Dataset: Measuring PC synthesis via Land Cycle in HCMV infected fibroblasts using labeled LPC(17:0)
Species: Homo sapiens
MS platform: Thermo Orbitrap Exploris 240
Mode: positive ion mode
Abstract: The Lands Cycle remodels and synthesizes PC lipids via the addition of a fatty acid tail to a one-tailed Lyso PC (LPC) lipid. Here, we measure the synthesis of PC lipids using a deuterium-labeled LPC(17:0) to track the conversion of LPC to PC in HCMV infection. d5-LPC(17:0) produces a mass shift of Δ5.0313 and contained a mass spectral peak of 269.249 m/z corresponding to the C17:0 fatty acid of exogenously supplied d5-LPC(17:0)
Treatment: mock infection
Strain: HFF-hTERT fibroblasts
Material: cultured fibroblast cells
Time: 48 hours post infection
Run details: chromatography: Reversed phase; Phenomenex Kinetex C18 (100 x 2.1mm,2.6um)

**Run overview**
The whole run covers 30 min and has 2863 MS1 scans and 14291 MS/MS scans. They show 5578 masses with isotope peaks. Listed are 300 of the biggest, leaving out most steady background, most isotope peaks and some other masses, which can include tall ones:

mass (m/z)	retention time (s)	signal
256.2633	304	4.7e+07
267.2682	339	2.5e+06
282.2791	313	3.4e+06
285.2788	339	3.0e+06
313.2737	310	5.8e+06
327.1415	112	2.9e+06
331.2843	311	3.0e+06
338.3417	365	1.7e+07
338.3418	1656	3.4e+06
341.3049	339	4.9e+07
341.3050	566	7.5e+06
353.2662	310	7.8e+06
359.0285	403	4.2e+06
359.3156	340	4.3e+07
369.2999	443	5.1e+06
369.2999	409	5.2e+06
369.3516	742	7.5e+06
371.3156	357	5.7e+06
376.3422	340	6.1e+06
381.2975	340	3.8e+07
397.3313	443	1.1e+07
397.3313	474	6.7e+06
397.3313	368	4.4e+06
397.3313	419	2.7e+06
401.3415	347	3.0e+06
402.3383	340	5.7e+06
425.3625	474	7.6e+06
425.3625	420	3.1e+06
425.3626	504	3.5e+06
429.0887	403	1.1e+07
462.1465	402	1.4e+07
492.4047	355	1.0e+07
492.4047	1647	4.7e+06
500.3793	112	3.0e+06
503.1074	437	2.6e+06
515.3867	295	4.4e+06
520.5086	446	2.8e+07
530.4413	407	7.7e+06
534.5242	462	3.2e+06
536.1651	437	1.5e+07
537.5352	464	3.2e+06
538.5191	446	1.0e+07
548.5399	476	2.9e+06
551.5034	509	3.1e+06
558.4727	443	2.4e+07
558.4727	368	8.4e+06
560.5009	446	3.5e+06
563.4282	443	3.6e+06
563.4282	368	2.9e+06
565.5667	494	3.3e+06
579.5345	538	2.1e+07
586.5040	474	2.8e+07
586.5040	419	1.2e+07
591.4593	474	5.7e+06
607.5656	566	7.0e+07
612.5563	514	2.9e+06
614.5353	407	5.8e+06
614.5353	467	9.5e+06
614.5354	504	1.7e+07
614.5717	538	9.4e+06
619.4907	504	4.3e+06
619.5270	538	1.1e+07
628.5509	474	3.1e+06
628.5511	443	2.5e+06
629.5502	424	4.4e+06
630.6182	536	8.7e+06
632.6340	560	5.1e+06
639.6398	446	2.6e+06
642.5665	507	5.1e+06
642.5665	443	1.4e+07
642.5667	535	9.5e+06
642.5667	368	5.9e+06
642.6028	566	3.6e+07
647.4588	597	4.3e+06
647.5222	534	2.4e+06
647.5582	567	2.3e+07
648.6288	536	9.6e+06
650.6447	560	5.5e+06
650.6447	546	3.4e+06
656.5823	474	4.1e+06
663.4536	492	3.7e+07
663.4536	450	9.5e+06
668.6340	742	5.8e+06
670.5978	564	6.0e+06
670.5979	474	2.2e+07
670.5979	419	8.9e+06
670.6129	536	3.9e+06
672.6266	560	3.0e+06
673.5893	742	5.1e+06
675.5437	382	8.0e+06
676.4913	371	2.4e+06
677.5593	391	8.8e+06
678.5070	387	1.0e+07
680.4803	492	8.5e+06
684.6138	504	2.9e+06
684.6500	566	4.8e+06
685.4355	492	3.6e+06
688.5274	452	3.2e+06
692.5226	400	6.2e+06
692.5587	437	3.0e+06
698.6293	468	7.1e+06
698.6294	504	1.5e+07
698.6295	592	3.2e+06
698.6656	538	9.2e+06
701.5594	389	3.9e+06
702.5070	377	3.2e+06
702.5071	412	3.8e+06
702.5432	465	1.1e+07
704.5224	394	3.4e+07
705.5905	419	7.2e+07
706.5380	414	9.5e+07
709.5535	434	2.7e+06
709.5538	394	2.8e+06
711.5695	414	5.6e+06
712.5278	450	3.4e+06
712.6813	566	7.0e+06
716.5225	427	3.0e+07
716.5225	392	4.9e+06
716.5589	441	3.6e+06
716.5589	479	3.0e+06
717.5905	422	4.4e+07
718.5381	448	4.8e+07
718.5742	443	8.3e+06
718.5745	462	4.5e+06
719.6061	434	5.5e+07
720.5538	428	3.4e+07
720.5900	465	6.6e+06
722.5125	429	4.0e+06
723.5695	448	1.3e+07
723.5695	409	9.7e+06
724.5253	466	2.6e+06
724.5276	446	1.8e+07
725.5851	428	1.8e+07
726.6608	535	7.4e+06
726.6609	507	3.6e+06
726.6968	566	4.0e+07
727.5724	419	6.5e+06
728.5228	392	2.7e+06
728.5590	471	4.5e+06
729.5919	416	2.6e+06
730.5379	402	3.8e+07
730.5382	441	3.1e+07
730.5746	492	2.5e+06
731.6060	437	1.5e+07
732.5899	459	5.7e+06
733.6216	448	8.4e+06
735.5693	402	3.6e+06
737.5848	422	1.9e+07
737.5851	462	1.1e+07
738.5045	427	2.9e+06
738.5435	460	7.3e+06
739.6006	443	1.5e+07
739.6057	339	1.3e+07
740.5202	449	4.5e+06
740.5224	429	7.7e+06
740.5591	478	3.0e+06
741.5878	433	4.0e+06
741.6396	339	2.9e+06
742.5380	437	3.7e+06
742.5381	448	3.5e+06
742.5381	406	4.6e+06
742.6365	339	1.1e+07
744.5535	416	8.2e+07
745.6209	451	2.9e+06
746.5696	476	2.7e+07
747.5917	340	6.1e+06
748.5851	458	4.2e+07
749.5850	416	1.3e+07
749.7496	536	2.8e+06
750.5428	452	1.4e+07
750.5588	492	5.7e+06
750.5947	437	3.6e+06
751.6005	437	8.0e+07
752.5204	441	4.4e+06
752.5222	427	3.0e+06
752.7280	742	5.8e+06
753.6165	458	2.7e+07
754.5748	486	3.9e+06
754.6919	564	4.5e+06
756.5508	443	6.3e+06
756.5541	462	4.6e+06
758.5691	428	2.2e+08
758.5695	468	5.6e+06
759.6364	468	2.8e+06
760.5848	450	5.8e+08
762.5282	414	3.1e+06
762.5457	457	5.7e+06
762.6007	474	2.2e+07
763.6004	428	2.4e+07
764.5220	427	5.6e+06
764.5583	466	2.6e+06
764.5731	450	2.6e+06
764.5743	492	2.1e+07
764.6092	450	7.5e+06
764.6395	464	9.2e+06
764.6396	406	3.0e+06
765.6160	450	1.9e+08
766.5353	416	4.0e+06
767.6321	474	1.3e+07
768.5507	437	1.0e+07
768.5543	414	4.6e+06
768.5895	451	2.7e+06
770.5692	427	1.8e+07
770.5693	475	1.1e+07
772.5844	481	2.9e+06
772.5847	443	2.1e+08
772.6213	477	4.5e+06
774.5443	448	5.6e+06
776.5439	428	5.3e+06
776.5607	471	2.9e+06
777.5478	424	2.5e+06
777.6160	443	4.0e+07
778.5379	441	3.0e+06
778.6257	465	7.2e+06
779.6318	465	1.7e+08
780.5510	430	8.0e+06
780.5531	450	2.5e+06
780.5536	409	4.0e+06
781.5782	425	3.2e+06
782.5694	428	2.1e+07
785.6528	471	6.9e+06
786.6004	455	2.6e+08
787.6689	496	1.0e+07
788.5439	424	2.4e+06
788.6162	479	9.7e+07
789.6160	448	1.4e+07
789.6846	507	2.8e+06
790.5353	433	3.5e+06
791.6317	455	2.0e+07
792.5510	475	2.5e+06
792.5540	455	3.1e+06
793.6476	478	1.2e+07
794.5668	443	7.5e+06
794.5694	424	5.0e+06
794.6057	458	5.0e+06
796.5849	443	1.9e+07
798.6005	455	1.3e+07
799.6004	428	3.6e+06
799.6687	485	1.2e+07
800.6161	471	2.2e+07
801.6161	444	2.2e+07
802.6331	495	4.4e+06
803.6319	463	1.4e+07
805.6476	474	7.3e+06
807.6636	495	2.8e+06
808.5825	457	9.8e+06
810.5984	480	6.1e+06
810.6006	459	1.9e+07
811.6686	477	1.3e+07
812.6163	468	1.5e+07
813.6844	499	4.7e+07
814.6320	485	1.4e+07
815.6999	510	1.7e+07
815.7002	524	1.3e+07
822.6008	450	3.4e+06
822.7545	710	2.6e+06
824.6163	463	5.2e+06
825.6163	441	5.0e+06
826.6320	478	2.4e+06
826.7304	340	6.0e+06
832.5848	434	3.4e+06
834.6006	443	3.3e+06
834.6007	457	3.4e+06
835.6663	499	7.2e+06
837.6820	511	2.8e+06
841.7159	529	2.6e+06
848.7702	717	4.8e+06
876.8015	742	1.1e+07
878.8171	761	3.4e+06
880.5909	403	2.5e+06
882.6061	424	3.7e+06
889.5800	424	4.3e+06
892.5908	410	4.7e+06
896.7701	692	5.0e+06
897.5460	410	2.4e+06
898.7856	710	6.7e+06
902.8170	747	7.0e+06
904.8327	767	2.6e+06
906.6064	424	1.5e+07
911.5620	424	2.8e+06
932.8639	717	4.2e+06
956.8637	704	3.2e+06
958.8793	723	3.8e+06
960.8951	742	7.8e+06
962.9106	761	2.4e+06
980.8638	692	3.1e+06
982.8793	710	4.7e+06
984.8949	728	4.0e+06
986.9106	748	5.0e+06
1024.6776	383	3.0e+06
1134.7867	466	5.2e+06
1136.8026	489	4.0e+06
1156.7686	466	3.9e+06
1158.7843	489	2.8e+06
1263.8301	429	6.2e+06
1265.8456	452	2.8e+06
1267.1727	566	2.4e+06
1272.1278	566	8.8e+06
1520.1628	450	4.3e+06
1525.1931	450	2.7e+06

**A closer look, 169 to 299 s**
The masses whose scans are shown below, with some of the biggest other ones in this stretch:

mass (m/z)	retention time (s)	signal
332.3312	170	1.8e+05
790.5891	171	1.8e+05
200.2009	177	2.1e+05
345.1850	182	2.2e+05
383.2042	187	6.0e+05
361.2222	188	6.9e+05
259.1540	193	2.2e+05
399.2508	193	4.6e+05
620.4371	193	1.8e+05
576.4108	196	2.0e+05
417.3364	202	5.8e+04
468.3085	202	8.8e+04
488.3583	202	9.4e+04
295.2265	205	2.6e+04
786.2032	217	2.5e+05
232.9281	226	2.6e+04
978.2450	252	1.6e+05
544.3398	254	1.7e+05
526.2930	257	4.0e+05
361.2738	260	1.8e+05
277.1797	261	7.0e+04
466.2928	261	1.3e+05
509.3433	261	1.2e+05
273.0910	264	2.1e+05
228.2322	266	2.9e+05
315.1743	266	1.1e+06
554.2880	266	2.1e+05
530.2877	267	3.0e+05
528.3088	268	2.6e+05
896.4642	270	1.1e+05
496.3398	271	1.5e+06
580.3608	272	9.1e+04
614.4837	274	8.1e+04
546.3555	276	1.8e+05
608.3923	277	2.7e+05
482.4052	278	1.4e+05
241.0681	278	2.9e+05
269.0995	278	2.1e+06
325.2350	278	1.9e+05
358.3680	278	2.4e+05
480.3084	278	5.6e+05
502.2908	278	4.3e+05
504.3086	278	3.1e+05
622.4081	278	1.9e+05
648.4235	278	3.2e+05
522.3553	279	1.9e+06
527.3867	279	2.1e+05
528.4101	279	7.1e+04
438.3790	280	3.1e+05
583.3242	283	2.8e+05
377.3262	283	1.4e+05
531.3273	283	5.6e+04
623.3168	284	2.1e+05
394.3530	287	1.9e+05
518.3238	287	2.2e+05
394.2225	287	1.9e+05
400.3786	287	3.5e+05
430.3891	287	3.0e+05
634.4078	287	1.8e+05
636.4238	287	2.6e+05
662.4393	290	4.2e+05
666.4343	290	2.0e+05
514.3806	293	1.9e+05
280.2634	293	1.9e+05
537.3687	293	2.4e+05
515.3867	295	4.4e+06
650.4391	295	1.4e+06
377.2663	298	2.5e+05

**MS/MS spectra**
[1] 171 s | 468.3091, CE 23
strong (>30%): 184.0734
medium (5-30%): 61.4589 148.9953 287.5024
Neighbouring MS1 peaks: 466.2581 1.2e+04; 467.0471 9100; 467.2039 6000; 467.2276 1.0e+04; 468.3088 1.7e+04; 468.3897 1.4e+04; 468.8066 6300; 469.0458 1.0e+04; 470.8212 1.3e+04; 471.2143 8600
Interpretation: Composition C22H47NO7P+; not identified further. This scan alone may not settle the call. The spectrum may be mixed.
Annotated peaks: 184.0734 C5H15NO4P+

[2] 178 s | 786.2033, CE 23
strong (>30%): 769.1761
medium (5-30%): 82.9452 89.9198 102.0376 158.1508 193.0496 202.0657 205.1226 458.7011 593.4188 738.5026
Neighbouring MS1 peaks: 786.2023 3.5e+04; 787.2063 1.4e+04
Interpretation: Tentatively O=C1OCCOC(=O)c2ccc(cc2)C(=O)OCCOC(=O)c2ccc(cc2)C(=O)OCCOC(=O)c2ccc(cc2)C(=O)OCCOC(=O)c2ccc1cc2 (C40H32O16, [M+NH4]+). This scan alone may not settle the call.
Annotated peaks: 193.0496 C10H9O4+ | 202.0657 C15H8N+ | 205.1226 C13H17O2+ | 769.1761 C40H33O16+ loss of NH3
Possible structures for C40H32O16 [M+NH4]+ (probability): O=C1OCCOC(=O)c2ccc(cc2)C(=O)OCCOC(=O)c2ccc(cc2)C(=O)OCCOC(=O)c2ccc(cc2)C(=O)OCCOC(=O)c2ccc1cc2 (0.67) | not listed (0.33)

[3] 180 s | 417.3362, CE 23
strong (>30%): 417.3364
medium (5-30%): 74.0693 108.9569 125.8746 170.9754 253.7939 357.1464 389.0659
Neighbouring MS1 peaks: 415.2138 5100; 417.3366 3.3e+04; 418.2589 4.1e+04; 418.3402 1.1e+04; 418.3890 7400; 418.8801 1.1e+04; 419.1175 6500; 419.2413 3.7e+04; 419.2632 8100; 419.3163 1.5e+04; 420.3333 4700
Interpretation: Ion formula probably C27H45O3+. This scan alone may not settle the call.

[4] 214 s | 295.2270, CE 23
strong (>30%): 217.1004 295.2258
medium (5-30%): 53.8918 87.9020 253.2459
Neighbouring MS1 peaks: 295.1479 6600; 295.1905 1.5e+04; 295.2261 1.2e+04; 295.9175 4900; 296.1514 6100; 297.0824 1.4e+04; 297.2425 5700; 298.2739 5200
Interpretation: Ion formula probably C18H31O3+. Another ion of the same compound would help confirm this. The spectrum may be mixed.

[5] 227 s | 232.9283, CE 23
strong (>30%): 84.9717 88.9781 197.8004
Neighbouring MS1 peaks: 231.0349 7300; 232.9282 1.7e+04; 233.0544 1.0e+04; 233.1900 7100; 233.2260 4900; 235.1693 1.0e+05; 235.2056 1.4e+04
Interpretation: Ion formula probably C5H3ClNaO5S+. Another ion of the same compound would help confirm this. The spectrum may be mixed.
Annotated peaks: 84.9717 CH2NaOS+ | 88.9781 C3H2ClO+

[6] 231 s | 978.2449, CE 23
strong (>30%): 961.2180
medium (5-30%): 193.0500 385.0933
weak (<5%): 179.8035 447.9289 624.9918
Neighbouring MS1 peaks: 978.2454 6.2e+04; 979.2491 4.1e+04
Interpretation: Composition C50H44NO20+; not identified further.
Annotated peaks: 193.0500 C10H9O4+ | 385.0933 C23H15NO5+• | 961.2180 C50H41O20+ loss of NH3

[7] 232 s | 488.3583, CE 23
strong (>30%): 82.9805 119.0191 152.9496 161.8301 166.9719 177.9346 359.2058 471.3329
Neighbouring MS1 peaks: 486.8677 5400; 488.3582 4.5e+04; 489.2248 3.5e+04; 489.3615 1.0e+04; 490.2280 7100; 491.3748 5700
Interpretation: Ion formula probably C26H50NO7+. This scan alone may not settle the call. Some main peaks are unassigned, so the spectrum may be mixed.

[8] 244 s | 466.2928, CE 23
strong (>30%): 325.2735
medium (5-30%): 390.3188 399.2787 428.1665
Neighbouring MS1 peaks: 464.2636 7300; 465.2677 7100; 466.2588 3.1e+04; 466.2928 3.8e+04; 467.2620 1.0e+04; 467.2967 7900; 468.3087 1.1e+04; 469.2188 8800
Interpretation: Composition C22H45NO7P+; not identified further.
Annotated peaks: 325.2735 C20H37O3+

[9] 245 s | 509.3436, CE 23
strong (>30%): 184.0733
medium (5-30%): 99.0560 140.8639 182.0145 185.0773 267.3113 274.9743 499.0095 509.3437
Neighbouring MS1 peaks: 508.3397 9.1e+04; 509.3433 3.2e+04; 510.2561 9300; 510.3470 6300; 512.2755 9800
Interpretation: Probably LPC 17:1, C25H50NO7P, as [M+H]+. The selected precursor is its M+1 isotope peak.

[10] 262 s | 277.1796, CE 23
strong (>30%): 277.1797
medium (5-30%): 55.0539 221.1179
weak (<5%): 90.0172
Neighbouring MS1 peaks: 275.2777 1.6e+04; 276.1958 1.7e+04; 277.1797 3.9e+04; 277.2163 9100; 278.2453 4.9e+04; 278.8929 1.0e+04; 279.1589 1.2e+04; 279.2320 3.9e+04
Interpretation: Composition C17H25O3+; not identified further.
Annotated peaks: 55.0539 C4H7+ | 221.1179 C13H17O3+ loss of C4H8 | 277.1797 C17H25O3+ (precursor)

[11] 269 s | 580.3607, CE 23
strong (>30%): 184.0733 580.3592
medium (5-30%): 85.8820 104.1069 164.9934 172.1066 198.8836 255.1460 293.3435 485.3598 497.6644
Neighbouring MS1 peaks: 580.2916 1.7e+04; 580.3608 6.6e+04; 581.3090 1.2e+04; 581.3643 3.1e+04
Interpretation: Ion formula probably C28H55NO9P+. This scan alone may not settle the call.
Annotated peaks: 104.1069 C5H14NO+ | 184.0733 C5H15NO4P+ | 580.3592 C28H55NO9P+ (precursor)

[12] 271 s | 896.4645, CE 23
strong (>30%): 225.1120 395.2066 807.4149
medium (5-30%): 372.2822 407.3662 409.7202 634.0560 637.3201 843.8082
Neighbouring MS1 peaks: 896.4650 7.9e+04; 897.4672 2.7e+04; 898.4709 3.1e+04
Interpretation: Ion C45H70NO17+, likely [M+NH4]+ of C45H66O17; structure open.
Annotated peaks: 225.1120 C12H17O4+ | 395.2066 C21H31O7+ | 407.3662 C30H47+ | 637.3201 C33H49O12+ | 807.4149 C42H63O15+ loss of C3H7NO2

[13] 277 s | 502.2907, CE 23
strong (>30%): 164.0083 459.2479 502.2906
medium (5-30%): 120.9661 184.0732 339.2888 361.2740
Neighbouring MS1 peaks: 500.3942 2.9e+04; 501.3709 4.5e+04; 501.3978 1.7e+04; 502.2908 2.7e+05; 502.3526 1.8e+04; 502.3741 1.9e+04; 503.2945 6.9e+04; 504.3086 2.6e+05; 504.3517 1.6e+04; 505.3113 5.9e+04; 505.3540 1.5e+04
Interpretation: Composition C23H46NNaO7P+; not identified further. Likely class: Glycerophospholipids.
Annotated peaks: 164.0083 C2H8NNaO4P+ | 339.2888 C21H39O3+ | 459.2479 C21H41NaO7P+ loss of C2H5N | 502.2906 C23H46NNaO7P+ (precursor)

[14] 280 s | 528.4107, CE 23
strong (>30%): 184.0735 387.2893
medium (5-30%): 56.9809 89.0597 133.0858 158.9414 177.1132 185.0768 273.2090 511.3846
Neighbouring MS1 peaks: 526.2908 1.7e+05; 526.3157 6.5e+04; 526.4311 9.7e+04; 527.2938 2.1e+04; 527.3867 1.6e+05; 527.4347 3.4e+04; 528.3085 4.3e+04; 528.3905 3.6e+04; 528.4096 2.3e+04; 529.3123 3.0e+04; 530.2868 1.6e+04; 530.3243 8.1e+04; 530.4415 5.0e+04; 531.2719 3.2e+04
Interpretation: Unknown. The spectrum may be mixed.

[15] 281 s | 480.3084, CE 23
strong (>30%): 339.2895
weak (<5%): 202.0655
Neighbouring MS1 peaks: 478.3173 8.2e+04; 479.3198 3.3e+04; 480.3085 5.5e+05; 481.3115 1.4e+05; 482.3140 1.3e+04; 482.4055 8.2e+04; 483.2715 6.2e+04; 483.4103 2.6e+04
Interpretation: Level 3: LPE 18:1 | C23H46NO7P | [M+H]+.
Annotated peaks: 339.2895 C21H39O3+

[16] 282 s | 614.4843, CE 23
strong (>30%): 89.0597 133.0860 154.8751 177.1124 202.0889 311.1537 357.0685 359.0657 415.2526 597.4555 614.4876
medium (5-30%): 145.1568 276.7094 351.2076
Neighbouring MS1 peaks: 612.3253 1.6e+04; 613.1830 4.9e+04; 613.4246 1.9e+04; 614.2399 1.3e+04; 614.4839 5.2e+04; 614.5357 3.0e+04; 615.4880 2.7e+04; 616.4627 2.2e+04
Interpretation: Ion formula probably C31H68NO10+.
Annotated peaks: 89.0597 C4H9O2+ | 133.0860 C6H13O3+ | 177.1124 C8H17O4+ | 415.2526 C18H39O10+ | 597.4555 C31H65O10+ loss of NH3 | 614.4876 C31H68NO10+ (precursor)
Possible structures for C31H64O10 [M+NH4]+ (probability): CCCCCCCCCCCCCOCCOCCOCCOCCOCCOCCOCCOCCOCCO (0.17) | not listed (0.83)

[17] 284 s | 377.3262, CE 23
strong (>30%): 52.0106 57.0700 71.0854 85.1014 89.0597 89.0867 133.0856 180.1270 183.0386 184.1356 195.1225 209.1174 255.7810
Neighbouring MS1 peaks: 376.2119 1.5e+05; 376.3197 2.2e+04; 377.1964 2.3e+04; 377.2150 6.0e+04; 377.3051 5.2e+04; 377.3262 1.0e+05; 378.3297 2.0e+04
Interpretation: [M+H]+ of C21H44O5; a weak lead is 2-[2-[2-(2-tridecoxyethoxy)ethoxy]ethoxy]ethanol, CCCCCCCCCCCCCOCCOCCOCCOCCO or something close to it. Likely class: Organooxygen compounds. The spectrum may be mixed.
Annotated peaks: 57.0700 C4H9+ | 71.0854 C5H11+ | 85.1014 C6H13+ | 195.1225 C8H19O5+

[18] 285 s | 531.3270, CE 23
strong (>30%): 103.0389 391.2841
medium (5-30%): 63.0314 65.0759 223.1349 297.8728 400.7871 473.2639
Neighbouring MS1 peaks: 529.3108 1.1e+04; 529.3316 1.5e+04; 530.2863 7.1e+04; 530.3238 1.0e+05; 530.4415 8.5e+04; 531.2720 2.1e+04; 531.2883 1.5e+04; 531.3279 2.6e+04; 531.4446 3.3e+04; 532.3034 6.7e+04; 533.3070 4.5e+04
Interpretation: Probably LPE 22:4, C27H48NO7P, as [M+H]+. The selected precursor is its M+1 isotope peak. The spectrum may be mixed.

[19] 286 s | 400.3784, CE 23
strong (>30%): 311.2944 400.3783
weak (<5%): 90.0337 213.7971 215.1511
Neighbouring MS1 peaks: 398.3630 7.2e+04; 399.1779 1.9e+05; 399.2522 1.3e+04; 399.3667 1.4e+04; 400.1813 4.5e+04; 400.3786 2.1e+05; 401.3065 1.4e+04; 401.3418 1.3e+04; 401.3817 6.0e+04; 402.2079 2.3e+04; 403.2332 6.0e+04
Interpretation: Composition C24H50NO3+; not identified further.
Annotated peaks: 311.2944 C20H39O2+ loss of C4H11NO | 400.3783 C24H50NO3+ (precursor)
Possible structures for C24H50NO3 [M]+ (probability): 2-hydroxyethyl-dimethyl-(2-octadecanoyloxyethyl)azanium, CCCCCCCCCCCCCCCCCC(=O)OCC[N+](C)(C)CCO (0.15) | not listed (0.85)

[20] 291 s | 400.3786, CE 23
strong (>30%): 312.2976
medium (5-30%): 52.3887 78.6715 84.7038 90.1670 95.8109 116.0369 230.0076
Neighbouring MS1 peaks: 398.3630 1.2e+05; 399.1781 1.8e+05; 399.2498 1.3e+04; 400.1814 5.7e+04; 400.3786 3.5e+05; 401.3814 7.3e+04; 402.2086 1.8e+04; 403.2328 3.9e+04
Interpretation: Ion formula probably C24H50NO3+. Some main peaks are unassigned, so the spectrum may be mixed.

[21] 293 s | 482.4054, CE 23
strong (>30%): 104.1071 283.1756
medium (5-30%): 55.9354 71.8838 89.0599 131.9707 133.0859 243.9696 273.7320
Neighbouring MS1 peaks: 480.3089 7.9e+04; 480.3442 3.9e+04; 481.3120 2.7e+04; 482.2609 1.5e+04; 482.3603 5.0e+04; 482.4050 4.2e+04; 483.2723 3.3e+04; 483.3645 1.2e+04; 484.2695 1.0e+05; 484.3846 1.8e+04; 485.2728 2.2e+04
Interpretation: Composition C25H56NO7+; not identified further. This scan alone may not settle the call. The spectrum may be mixed.
Annotated peaks: 283.1756 C12H27O7+

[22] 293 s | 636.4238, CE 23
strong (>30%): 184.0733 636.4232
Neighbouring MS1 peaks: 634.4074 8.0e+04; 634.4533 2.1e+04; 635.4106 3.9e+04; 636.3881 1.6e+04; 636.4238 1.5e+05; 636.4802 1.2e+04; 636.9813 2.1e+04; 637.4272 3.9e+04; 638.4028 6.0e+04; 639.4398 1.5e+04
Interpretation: Ion formula probably C32H63NO9P+.
Annotated peaks: 184.0733 C5H15NO4P+ | 636.4232 C32H63NO9P+ (precursor)
Possible structures for C32H63NO9P [M]+ (probability): CCCCCCCCCCCCCCCC(=O)OCCC(COP(=O)(O)OCC[N+](C)(C)C)OC(=O)CCCCCC=O (0.13) | CCCCCC=CCC=CCCCCCCCCCC(=O)OCC(COP(=O)(O)OCC[N+](C)(C)C)OCOCCOC (0.04) | not listed (0.83)

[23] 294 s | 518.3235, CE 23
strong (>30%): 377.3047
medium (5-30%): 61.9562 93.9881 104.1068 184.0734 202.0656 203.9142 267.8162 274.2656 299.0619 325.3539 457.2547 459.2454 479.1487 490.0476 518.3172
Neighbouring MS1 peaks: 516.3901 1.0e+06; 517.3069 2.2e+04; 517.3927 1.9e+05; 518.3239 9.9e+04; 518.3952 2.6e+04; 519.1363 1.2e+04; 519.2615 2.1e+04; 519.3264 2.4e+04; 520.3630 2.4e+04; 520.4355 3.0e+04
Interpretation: Composition C26H49NO7P+; not identified further. This scan alone may not settle the call.
Annotated peaks: 104.1068 C5H14NO+ | 184.0734 C5H15NO4P+ | 202.0656 C15H8N+ | 377.3047 C24H41O3+

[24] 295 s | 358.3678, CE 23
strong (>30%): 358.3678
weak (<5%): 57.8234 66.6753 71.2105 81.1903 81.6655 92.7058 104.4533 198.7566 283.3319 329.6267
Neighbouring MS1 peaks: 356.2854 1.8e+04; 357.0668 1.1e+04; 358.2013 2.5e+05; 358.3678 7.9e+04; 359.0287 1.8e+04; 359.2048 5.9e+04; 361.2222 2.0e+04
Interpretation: Ion formula probably C22H48NO2+. This scan alone may not settle the call. The spectrum may be mixed.

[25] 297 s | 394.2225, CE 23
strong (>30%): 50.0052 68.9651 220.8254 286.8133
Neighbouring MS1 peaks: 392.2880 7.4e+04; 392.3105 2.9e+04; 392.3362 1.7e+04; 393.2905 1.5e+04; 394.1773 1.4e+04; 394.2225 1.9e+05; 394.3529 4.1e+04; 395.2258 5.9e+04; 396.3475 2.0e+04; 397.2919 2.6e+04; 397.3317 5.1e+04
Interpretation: Ion formula probably C21H32NO6+. Another ion of the same compound would help confirm this. Some main peaks are unassigned, so the spectrum may be mixed.

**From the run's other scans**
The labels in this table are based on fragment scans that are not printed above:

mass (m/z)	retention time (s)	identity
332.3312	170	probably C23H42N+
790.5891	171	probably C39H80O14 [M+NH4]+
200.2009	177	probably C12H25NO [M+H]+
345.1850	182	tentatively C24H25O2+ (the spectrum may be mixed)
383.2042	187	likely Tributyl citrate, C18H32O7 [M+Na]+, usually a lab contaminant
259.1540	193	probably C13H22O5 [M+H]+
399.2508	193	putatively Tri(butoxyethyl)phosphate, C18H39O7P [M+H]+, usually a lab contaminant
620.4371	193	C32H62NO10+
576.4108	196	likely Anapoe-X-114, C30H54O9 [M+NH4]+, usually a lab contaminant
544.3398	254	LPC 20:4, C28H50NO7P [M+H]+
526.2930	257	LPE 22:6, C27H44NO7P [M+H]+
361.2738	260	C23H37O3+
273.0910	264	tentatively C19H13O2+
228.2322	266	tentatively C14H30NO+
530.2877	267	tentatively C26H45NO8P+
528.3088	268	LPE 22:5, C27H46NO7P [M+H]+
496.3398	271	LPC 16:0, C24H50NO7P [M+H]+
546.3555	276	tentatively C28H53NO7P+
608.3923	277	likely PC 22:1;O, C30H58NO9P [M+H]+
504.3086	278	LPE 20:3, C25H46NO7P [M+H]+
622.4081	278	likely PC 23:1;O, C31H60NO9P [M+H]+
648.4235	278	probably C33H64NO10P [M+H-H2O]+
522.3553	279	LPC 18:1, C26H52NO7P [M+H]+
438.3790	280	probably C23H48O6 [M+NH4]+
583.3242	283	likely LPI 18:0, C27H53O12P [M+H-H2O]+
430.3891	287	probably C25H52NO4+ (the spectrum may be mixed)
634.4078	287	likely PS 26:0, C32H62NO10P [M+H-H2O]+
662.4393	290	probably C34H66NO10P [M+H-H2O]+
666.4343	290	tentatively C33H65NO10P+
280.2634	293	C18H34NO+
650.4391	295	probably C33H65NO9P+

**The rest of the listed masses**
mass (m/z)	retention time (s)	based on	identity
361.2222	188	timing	probably [M+H]+ of the molecule that gives 383.2042 (likely Tributyl citrate), usually a lab contaminant
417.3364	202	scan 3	tentatively C27H45O3+
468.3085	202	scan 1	probably C22H47NO7P+ (the spectrum may be mixed)
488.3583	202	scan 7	tentatively C26H50NO7+ (the spectrum may be mixed)
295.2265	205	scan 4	tentatively C18H31O3+ (the spectrum may be mixed)
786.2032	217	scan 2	tentatively O=C1OCCOC(=O)c2ccc(cc2)C(=O)OCCOC(=O)c2ccc(cc2)C(=O)OCCOC(=O)c2ccc(cc2)C(=O)OCCOC(=O)c2ccc1cc2, C40H32O16 [M+NH4]+, usually a lab contaminant
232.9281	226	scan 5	tentatively C5H3ClNaO5S+ (the spectrum may be mixed)
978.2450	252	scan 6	C50H44NO20+
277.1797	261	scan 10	C17H25O3+
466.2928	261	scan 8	C22H45NO7P+
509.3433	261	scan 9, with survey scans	probably an isotope peak of 508.3398
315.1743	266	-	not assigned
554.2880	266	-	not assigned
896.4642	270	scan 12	probably C45H66O17 [M+NH4]+
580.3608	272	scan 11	tentatively C28H55NO9P+
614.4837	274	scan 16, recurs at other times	tentatively C31H68NO10+ (perhaps background, or a peak's tail)
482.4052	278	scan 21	probably C25H56NO7+ (the spectrum may be mixed)
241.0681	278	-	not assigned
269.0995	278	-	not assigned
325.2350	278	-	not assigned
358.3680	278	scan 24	tentatively C22H48NO2+ (the spectrum may be mixed)
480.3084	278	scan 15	LPE 18:1, C23H46NO7P [M+H]+
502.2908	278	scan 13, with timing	probably [M+Na]+ of the molecule that gives 480.3084 (LPE 18:1)
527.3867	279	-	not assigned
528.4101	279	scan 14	not assigned
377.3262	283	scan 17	tentatively 2-[2-[2-(2-tridecoxyethoxy)ethoxy]ethoxy]ethanol or an isomer, C21H44O5 [M+H]+ (the spectrum may be mixed), usually a lab contaminant
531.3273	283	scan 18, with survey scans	probably an isotope peak of 530.3239
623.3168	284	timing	probably [M+Na]+ of the molecule that gives 583.3242 (likely LPI 18:0)
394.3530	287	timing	probably [M+NH4]+ of the molecule that gives 377.3262 (C21H44O5), usually a lab contaminant
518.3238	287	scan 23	probably C26H49NO7P+
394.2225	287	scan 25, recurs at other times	tentatively C21H32NO6+ (the spectrum may be mixed) (perhaps background, or a peak's tail)
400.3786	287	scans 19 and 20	C24H50NO3+
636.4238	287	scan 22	tentatively C32H63NO9P+
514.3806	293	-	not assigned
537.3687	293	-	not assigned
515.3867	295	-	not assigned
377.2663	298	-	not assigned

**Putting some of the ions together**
- At 187 s, 2 masses probably come from one molecule, likely Tributyl citrate (C18H32O7), usually a lab contaminant: 383.2042 [M+Na]+ and 361.2222 [M+H]+.
- At 278 s, 2 masses probably come from one molecule, LPE 18:1 (C23H46NO7P): 480.3084 [M+H]+ and 502.2908 [M+Na]+.
- At 283 s, 2 masses probably come from one molecule, likely LPI 18:0 (C27H53O12P): 583.3242 [M+H-H2O]+ and 623.3168 [M+Na]+.
- At 283 s, 2 masses probably come from one molecule, tentatively 2-[2-[2-(2-tridecoxyethoxy)ethoxy]ethoxy]ethanol or an isomer (C21H44O5), usually a lab contaminant: 377.3262 [M+H]+ and 394.3530 [M+NH4]+.